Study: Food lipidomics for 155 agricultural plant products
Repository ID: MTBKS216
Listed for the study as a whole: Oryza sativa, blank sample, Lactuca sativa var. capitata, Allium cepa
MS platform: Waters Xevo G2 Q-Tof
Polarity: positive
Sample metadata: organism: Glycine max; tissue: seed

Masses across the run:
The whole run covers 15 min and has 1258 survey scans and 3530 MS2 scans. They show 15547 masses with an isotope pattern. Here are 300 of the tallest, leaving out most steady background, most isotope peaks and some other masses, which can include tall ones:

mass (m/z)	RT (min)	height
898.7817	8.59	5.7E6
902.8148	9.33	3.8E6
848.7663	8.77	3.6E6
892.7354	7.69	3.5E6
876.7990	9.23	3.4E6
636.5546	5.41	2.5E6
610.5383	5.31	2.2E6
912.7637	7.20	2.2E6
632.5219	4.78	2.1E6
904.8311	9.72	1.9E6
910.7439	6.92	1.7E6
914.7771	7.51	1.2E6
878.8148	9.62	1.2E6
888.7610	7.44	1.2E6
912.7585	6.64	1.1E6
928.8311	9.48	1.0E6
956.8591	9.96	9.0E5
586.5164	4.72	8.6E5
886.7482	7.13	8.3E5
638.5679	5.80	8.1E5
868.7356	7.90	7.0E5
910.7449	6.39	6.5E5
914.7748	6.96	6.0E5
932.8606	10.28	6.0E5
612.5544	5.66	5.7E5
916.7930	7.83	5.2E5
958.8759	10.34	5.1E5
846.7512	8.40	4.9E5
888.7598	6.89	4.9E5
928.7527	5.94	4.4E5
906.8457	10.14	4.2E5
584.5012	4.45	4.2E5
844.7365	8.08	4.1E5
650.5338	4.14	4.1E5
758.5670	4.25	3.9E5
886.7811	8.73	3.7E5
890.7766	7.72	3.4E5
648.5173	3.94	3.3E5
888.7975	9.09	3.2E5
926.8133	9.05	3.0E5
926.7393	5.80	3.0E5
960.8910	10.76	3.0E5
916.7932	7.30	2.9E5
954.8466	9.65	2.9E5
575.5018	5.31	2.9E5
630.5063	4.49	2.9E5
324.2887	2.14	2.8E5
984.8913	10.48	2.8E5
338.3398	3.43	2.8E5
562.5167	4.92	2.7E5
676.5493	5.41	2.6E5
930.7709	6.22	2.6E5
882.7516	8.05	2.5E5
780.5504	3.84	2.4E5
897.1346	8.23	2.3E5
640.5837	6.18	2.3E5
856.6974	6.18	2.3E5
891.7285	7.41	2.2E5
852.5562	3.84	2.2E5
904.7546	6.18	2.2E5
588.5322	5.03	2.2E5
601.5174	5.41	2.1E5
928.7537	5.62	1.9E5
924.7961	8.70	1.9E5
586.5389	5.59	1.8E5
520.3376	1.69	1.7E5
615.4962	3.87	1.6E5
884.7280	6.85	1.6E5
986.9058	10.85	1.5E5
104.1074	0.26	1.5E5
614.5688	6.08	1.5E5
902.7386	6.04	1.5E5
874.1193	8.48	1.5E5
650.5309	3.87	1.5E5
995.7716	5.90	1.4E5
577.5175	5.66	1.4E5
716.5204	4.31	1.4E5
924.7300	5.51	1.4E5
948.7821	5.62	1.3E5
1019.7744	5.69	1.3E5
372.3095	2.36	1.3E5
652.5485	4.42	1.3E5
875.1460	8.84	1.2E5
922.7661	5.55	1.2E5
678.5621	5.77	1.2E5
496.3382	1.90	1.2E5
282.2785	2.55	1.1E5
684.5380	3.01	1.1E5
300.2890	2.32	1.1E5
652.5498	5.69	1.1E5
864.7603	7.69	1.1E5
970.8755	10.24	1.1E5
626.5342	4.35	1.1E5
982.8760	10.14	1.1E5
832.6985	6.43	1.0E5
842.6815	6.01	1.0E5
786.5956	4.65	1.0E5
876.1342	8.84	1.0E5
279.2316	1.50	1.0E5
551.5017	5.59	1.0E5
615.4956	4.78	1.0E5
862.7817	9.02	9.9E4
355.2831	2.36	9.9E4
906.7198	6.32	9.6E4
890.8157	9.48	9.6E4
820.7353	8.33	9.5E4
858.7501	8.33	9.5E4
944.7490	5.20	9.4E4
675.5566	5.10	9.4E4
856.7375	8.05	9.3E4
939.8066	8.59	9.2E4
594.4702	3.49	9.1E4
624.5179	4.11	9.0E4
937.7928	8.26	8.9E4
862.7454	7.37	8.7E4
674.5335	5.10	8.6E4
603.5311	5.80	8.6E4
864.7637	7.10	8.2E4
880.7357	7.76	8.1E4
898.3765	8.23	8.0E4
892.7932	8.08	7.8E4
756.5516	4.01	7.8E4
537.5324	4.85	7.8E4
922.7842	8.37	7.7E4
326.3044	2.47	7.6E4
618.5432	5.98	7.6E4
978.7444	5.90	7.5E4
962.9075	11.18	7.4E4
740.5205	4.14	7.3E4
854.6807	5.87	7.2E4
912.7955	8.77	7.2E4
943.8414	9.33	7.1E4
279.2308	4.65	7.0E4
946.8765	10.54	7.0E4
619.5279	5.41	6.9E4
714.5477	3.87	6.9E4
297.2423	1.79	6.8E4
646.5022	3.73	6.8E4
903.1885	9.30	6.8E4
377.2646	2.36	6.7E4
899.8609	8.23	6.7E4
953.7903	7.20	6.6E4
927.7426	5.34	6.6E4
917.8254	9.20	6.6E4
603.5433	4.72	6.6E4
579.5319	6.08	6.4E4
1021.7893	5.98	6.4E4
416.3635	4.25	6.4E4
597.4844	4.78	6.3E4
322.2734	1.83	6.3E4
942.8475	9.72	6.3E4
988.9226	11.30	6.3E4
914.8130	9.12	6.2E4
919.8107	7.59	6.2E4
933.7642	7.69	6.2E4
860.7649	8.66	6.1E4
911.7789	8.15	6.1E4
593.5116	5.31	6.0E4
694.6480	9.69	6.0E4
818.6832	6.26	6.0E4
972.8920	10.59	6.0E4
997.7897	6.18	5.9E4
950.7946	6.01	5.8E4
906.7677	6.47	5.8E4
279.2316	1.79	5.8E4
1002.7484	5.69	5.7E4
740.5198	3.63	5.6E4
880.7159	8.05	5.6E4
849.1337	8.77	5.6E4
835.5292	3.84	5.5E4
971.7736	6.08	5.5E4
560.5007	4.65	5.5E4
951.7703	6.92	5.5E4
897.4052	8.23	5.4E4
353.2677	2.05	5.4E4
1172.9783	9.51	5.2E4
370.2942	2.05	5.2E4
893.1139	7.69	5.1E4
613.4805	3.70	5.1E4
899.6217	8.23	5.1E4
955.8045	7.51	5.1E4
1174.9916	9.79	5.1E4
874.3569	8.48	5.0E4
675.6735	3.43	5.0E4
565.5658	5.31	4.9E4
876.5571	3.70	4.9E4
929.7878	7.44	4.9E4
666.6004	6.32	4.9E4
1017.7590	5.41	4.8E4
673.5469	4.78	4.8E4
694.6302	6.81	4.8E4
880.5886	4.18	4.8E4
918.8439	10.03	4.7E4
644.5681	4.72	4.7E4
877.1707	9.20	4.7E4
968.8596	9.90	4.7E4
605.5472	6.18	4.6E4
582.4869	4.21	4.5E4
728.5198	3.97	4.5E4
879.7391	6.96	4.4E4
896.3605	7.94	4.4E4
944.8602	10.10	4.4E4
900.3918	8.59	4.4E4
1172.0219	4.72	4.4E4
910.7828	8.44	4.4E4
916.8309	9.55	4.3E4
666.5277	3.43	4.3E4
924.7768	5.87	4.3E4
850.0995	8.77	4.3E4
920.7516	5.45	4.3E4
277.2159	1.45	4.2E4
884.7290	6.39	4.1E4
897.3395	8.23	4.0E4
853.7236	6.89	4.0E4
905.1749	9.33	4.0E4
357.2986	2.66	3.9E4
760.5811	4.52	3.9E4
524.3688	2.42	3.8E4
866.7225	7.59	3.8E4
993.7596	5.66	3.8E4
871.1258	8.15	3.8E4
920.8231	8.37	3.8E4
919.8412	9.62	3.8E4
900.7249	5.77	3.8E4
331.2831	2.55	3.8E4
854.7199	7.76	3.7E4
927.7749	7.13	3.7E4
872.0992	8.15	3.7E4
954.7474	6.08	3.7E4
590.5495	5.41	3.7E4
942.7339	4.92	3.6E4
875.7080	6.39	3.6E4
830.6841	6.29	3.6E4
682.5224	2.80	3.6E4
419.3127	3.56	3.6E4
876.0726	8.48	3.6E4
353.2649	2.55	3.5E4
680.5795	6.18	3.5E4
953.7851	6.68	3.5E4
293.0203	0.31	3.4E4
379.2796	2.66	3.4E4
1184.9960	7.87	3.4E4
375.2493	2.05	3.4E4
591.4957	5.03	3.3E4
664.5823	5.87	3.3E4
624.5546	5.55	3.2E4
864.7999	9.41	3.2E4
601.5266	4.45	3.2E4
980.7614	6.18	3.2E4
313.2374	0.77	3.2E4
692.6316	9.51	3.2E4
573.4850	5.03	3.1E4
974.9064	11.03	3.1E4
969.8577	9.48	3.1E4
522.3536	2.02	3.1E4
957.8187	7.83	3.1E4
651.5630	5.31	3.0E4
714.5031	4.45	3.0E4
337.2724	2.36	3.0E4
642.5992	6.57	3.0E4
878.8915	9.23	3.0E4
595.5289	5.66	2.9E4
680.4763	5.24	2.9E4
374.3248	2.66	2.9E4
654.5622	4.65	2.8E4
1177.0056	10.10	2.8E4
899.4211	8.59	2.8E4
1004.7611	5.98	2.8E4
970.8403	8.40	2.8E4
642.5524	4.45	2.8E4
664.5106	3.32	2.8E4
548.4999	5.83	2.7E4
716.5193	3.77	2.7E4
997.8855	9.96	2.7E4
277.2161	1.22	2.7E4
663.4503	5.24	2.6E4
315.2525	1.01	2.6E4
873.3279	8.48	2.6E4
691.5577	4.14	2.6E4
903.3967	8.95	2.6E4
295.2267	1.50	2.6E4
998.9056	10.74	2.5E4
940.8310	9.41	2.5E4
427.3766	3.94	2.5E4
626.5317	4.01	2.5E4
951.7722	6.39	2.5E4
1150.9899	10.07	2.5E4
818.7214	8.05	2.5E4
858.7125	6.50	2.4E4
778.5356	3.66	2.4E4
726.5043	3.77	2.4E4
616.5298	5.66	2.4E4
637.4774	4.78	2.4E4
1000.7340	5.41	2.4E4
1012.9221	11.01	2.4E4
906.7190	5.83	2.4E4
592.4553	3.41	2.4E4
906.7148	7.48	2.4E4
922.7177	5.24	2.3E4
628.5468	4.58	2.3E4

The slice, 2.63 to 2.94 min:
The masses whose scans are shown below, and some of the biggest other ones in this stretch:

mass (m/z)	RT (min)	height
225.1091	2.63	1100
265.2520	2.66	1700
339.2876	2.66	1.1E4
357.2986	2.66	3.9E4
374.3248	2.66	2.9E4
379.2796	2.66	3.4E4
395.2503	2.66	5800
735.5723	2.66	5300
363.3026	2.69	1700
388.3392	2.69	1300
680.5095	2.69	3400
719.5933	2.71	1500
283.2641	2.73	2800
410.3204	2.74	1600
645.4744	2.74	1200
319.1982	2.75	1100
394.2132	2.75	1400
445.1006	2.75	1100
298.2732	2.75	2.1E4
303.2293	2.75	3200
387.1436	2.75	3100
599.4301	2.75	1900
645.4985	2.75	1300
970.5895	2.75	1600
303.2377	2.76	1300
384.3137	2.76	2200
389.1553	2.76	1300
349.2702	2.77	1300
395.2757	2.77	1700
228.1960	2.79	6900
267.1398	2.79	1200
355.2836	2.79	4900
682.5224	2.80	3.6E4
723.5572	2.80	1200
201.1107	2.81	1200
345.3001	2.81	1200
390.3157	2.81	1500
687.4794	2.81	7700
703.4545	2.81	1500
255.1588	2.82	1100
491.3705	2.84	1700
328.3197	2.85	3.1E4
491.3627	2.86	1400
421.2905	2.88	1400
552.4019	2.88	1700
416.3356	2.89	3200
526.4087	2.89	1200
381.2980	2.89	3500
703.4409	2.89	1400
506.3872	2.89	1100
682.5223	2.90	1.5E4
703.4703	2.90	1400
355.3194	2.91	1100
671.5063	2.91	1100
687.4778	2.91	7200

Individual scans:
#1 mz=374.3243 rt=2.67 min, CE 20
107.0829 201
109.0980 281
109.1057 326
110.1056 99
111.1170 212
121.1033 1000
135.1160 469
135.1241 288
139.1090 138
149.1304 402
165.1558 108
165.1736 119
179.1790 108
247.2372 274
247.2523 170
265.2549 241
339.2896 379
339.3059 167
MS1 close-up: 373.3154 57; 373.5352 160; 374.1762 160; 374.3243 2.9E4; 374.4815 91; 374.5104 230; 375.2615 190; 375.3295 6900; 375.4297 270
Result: Composition C21H44NO4+; not identified further. Much of the strong signal is not assigned to this ion.

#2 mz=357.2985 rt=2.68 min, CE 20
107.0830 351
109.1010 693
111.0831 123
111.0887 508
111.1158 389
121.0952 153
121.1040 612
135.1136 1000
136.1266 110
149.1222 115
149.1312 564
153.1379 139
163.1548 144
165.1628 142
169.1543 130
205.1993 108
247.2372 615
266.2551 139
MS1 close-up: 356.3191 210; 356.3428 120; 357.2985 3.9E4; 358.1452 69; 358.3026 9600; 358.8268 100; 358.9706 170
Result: Appears at about the same time as scan 1, and the two masses fit one molecule, C21H40O4, as [M+NH4]+ there and [M+H]+ here. So this ion is probably C21H41O4+.

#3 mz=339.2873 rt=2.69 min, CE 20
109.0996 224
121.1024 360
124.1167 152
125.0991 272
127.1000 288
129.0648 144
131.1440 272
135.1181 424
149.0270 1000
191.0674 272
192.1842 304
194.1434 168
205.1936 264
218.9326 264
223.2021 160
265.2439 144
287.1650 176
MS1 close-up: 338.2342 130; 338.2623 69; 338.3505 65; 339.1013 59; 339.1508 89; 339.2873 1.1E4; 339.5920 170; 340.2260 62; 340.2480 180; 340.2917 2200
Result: Comes out with scan 1, which has this ion among its fragments, so it may be a piece formed before the scan. From this scan alone: Composition C21H39O3+; not identified further. Another ion of the same compound would help confirm this. Much of the strong signal is not assigned to this ion.

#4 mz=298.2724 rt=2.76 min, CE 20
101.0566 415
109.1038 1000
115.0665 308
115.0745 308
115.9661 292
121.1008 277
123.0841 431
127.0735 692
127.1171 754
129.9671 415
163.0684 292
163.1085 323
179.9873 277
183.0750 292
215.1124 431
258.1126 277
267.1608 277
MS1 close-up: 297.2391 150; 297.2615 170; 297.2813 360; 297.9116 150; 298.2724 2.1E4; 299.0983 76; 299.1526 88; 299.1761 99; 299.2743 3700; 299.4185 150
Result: Ion formula probably C18H36NO2+. Much of the strong signal is not assigned to this ion.

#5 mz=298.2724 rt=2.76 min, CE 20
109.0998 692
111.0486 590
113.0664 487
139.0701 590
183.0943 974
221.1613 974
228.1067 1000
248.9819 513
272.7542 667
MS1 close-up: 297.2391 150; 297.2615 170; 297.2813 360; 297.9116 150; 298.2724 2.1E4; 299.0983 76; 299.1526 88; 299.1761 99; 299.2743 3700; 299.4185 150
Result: Composition C18H36NO2+; not identified further. Much of the strong signal is not assigned to this ion.

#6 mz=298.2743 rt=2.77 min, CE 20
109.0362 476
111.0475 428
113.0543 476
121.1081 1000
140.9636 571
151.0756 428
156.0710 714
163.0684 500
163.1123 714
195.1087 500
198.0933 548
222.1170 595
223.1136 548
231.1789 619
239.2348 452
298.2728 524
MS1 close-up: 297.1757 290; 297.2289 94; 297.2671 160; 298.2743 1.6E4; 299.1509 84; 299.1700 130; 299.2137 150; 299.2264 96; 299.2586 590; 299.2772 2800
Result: Composition C18H36NO2+; not identified further. A better scan would help confirm this. Much of the strong signal is not assigned to this ion.

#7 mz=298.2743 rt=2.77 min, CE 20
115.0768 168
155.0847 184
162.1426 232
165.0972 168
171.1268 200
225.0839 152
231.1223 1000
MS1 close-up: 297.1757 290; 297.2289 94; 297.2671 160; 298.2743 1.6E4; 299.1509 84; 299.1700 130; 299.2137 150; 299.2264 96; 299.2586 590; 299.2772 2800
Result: Composition C18H36NO2+; not identified further. A better scan would help confirm this. Much of the strong signal is not assigned to this ion.

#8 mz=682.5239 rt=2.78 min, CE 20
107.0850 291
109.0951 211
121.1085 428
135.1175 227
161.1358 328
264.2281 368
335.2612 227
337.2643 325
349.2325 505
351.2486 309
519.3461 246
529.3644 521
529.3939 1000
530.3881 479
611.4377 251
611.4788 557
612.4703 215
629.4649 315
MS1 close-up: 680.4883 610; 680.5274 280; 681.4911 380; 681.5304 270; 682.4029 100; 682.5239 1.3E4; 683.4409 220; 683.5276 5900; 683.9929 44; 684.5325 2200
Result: Small ions: 107.0850 C8H11+.

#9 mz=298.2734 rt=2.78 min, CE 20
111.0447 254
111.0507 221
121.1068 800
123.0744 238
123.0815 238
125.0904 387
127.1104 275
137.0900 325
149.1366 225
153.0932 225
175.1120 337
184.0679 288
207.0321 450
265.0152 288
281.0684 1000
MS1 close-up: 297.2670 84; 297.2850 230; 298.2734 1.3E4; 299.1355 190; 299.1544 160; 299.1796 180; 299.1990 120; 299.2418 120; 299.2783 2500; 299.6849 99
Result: Ion formula probably C18H36NO2+. Much of the strong signal is not assigned to this ion.

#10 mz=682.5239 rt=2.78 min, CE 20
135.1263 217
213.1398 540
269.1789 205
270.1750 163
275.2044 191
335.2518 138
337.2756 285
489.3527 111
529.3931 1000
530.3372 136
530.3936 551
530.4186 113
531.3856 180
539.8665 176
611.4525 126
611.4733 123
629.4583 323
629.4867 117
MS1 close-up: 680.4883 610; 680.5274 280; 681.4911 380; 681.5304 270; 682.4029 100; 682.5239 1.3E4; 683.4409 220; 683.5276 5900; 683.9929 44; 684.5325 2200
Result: Not annotated.

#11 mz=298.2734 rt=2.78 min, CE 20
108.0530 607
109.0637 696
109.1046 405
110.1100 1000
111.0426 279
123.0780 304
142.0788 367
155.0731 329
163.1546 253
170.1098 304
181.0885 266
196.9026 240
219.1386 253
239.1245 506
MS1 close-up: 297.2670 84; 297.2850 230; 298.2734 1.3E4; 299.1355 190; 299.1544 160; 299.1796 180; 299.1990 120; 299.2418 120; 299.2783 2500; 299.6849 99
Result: Composition C18H36NO2+; not identified further. A better scan would help confirm this. Much of the strong signal is not assigned to this ion.

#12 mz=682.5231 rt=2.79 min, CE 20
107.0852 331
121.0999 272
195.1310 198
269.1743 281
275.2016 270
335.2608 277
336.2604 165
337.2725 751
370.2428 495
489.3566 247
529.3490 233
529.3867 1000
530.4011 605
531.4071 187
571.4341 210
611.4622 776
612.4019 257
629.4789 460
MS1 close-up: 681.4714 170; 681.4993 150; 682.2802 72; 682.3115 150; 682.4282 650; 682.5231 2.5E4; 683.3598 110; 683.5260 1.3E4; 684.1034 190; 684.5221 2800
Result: Small ions: 107.0852 C8H11+.

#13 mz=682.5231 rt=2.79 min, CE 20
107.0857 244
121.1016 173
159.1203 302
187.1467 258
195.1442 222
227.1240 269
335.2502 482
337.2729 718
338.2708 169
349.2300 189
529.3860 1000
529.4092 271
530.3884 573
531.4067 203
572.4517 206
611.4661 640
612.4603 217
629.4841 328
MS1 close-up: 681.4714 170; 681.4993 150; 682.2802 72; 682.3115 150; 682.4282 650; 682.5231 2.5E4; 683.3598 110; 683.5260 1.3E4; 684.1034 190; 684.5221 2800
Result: Small ions: 107.0857 C8H11+.

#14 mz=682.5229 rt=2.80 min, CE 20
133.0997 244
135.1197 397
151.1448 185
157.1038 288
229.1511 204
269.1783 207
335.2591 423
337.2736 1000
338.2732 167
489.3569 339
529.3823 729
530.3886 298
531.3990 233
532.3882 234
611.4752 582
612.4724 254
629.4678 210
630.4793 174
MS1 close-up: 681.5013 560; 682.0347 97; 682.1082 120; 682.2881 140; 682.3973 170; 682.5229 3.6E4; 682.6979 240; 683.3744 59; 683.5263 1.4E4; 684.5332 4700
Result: No annotation.

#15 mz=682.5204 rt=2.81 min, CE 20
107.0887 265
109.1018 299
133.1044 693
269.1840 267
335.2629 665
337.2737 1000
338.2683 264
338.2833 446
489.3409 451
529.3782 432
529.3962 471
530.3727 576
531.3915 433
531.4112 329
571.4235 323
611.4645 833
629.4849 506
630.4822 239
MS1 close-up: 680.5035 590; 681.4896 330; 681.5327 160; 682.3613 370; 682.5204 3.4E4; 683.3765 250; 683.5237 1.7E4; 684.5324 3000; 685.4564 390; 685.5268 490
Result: Small ions: 109.1018 C8H13+.

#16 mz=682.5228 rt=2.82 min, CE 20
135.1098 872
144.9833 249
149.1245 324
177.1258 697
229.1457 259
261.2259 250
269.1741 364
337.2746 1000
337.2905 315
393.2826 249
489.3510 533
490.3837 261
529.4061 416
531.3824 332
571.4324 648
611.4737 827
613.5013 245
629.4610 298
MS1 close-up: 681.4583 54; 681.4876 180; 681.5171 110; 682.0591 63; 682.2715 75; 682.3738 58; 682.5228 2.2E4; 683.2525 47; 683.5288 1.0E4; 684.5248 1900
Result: Ion formula probably C39H72NO8+.

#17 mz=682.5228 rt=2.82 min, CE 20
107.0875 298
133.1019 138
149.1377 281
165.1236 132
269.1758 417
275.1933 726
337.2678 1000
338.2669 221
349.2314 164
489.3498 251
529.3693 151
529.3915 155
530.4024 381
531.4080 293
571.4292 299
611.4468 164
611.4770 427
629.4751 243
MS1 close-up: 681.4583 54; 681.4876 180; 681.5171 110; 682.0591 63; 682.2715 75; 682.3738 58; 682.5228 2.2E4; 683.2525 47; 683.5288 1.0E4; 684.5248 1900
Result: Small ions: 133.1019 C10H13+.

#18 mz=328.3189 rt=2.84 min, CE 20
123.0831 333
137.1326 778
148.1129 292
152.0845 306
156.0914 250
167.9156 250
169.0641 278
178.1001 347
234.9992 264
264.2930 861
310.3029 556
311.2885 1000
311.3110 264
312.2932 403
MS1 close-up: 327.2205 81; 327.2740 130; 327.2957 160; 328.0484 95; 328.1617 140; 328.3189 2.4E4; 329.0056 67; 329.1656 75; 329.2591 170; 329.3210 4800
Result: Ion formula probably C20H42NO2+. Much of the strong signal is not assigned to this ion.

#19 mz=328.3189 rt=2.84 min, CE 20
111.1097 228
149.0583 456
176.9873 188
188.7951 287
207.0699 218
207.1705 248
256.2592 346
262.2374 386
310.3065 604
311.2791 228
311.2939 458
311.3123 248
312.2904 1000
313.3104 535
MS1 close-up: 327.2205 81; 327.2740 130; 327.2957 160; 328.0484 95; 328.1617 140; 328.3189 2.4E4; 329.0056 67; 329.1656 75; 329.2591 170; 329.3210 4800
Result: Composition C20H42NO2+; not identified further.

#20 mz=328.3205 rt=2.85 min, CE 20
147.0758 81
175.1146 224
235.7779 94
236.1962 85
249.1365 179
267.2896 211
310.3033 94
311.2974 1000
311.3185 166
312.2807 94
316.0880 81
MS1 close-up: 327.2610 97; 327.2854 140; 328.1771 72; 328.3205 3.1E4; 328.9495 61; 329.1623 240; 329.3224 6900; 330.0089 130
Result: Composition C20H42NO2+; not identified further. A better scan would help confirm this.

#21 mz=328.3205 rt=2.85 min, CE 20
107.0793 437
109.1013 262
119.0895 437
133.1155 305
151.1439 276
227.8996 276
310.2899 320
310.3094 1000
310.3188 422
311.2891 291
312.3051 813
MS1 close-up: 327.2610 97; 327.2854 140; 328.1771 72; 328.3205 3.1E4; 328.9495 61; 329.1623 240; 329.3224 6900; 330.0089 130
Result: Composition C20H42NO2+; not identified further. Much of the strong signal is not assigned to this ion.

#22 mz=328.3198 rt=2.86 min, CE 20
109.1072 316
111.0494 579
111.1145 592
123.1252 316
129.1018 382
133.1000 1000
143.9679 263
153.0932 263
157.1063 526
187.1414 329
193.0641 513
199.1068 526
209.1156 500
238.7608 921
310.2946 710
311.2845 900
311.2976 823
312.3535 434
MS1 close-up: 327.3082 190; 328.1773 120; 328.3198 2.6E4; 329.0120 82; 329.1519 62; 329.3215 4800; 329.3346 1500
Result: Composition C20H42NO2+; not identified further. Much of the strong signal is not assigned to this ion.

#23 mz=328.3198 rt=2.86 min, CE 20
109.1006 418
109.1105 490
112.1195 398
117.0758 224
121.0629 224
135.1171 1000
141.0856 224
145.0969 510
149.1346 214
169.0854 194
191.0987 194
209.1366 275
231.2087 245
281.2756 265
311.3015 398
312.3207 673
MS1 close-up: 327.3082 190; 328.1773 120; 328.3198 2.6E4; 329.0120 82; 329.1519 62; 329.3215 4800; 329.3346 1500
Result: Composition C20H42NO2+; not identified further. Much of the strong signal is not assigned to this ion.

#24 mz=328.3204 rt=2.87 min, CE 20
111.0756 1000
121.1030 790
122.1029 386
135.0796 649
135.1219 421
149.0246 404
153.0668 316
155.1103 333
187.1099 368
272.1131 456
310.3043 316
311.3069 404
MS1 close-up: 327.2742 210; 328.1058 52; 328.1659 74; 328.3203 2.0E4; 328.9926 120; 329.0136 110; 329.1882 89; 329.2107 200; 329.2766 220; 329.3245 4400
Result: Ion formula probably C20H42NO2+. Much of the strong signal is not assigned to this ion.

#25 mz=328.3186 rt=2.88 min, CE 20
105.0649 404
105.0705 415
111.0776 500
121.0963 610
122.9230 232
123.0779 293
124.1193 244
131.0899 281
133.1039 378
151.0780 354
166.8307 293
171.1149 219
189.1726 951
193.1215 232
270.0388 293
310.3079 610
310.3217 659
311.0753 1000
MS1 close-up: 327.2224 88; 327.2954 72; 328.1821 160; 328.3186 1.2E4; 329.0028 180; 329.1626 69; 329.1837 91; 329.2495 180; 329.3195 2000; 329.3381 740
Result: Composition C20H42NO2+; not identified further. A better scan would help confirm this. Much of the strong signal is not assigned to this ion.

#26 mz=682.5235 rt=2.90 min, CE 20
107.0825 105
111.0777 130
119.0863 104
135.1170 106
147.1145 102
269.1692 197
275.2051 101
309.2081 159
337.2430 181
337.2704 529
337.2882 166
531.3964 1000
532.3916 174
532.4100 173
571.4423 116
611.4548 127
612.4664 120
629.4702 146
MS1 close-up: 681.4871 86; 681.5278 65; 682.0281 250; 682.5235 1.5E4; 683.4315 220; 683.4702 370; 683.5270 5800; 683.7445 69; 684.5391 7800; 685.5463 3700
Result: Small ions: 119.0863 C9H11+.

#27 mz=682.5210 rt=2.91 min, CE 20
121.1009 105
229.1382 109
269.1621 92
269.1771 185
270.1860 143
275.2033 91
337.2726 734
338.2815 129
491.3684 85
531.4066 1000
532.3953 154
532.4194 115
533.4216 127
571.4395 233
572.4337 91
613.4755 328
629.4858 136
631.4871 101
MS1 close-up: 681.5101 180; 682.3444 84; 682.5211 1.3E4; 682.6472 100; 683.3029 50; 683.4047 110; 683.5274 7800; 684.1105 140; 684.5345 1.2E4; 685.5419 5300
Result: No annotation.

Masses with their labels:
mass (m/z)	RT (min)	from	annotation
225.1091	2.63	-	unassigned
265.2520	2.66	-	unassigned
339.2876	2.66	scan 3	probably C21H39O3+ (the spectrum may be mixed)
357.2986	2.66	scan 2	probably C21H41O4+ (the spectrum may be mixed), which with 379.2796, 374.3248 and 735.5723 fits [M+H]+ of C21H40O4
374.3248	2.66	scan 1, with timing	probably [M+NH4]+ of the molecule that gives 357.2986 (C21H40O4)
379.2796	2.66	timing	probably [M+Na]+ of the molecule that gives 357.2986 (C21H40O4)
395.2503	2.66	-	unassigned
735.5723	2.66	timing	probably [2M+Na]+ of the molecule that gives 357.2986 (C21H40O4)
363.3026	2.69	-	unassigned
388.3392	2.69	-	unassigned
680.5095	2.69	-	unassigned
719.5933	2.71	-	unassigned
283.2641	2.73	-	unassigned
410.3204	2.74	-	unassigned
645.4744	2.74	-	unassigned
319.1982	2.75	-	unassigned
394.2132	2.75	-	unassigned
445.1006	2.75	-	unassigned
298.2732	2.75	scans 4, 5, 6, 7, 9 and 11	tentatively C18H36NO2+ (the spectrum may be mixed)
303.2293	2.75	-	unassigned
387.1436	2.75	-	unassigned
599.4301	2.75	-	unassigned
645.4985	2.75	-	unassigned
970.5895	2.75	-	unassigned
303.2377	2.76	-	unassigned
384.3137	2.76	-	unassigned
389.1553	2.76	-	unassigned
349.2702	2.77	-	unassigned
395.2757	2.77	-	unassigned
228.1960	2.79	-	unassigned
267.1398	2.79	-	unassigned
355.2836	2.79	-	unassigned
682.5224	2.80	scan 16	tentatively C39H72NO8+, which with 687.4794 and 703.4545 fits [M+NH4]+ of C39H68O8
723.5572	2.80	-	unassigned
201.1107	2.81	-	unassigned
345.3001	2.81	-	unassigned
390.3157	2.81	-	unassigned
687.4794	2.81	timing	probably [M+Na]+ of the molecule that gives 682.5224 (tentatively C39H68O8)
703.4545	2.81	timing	probably [M+K]+ of the molecule that gives 682.5224 (tentatively C39H68O8)
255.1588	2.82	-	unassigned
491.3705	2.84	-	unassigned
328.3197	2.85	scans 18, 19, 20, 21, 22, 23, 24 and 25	tentatively C20H42NO2+ (the spectrum may be mixed)
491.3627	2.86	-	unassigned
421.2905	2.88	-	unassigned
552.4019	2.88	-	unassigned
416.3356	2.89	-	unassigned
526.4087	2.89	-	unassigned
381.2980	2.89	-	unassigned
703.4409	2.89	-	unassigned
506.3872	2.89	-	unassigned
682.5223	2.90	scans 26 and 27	unassigned
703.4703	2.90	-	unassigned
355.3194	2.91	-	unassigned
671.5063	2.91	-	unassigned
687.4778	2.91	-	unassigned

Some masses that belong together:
- At 2.66 min, 4 masses probably come from one molecule, C21H40O4: 357.2986 [M+H]+, 379.2796 [M+Na]+, 374.3248 [M+NH4]+ and 735.5723 [2M+Na]+.
- At 2.80 min, 3 masses probably come from one molecule, C39H68O8: 682.5224 [M+NH4]+, 687.4794 [M+Na]+ and 703.4545 [M+K]+.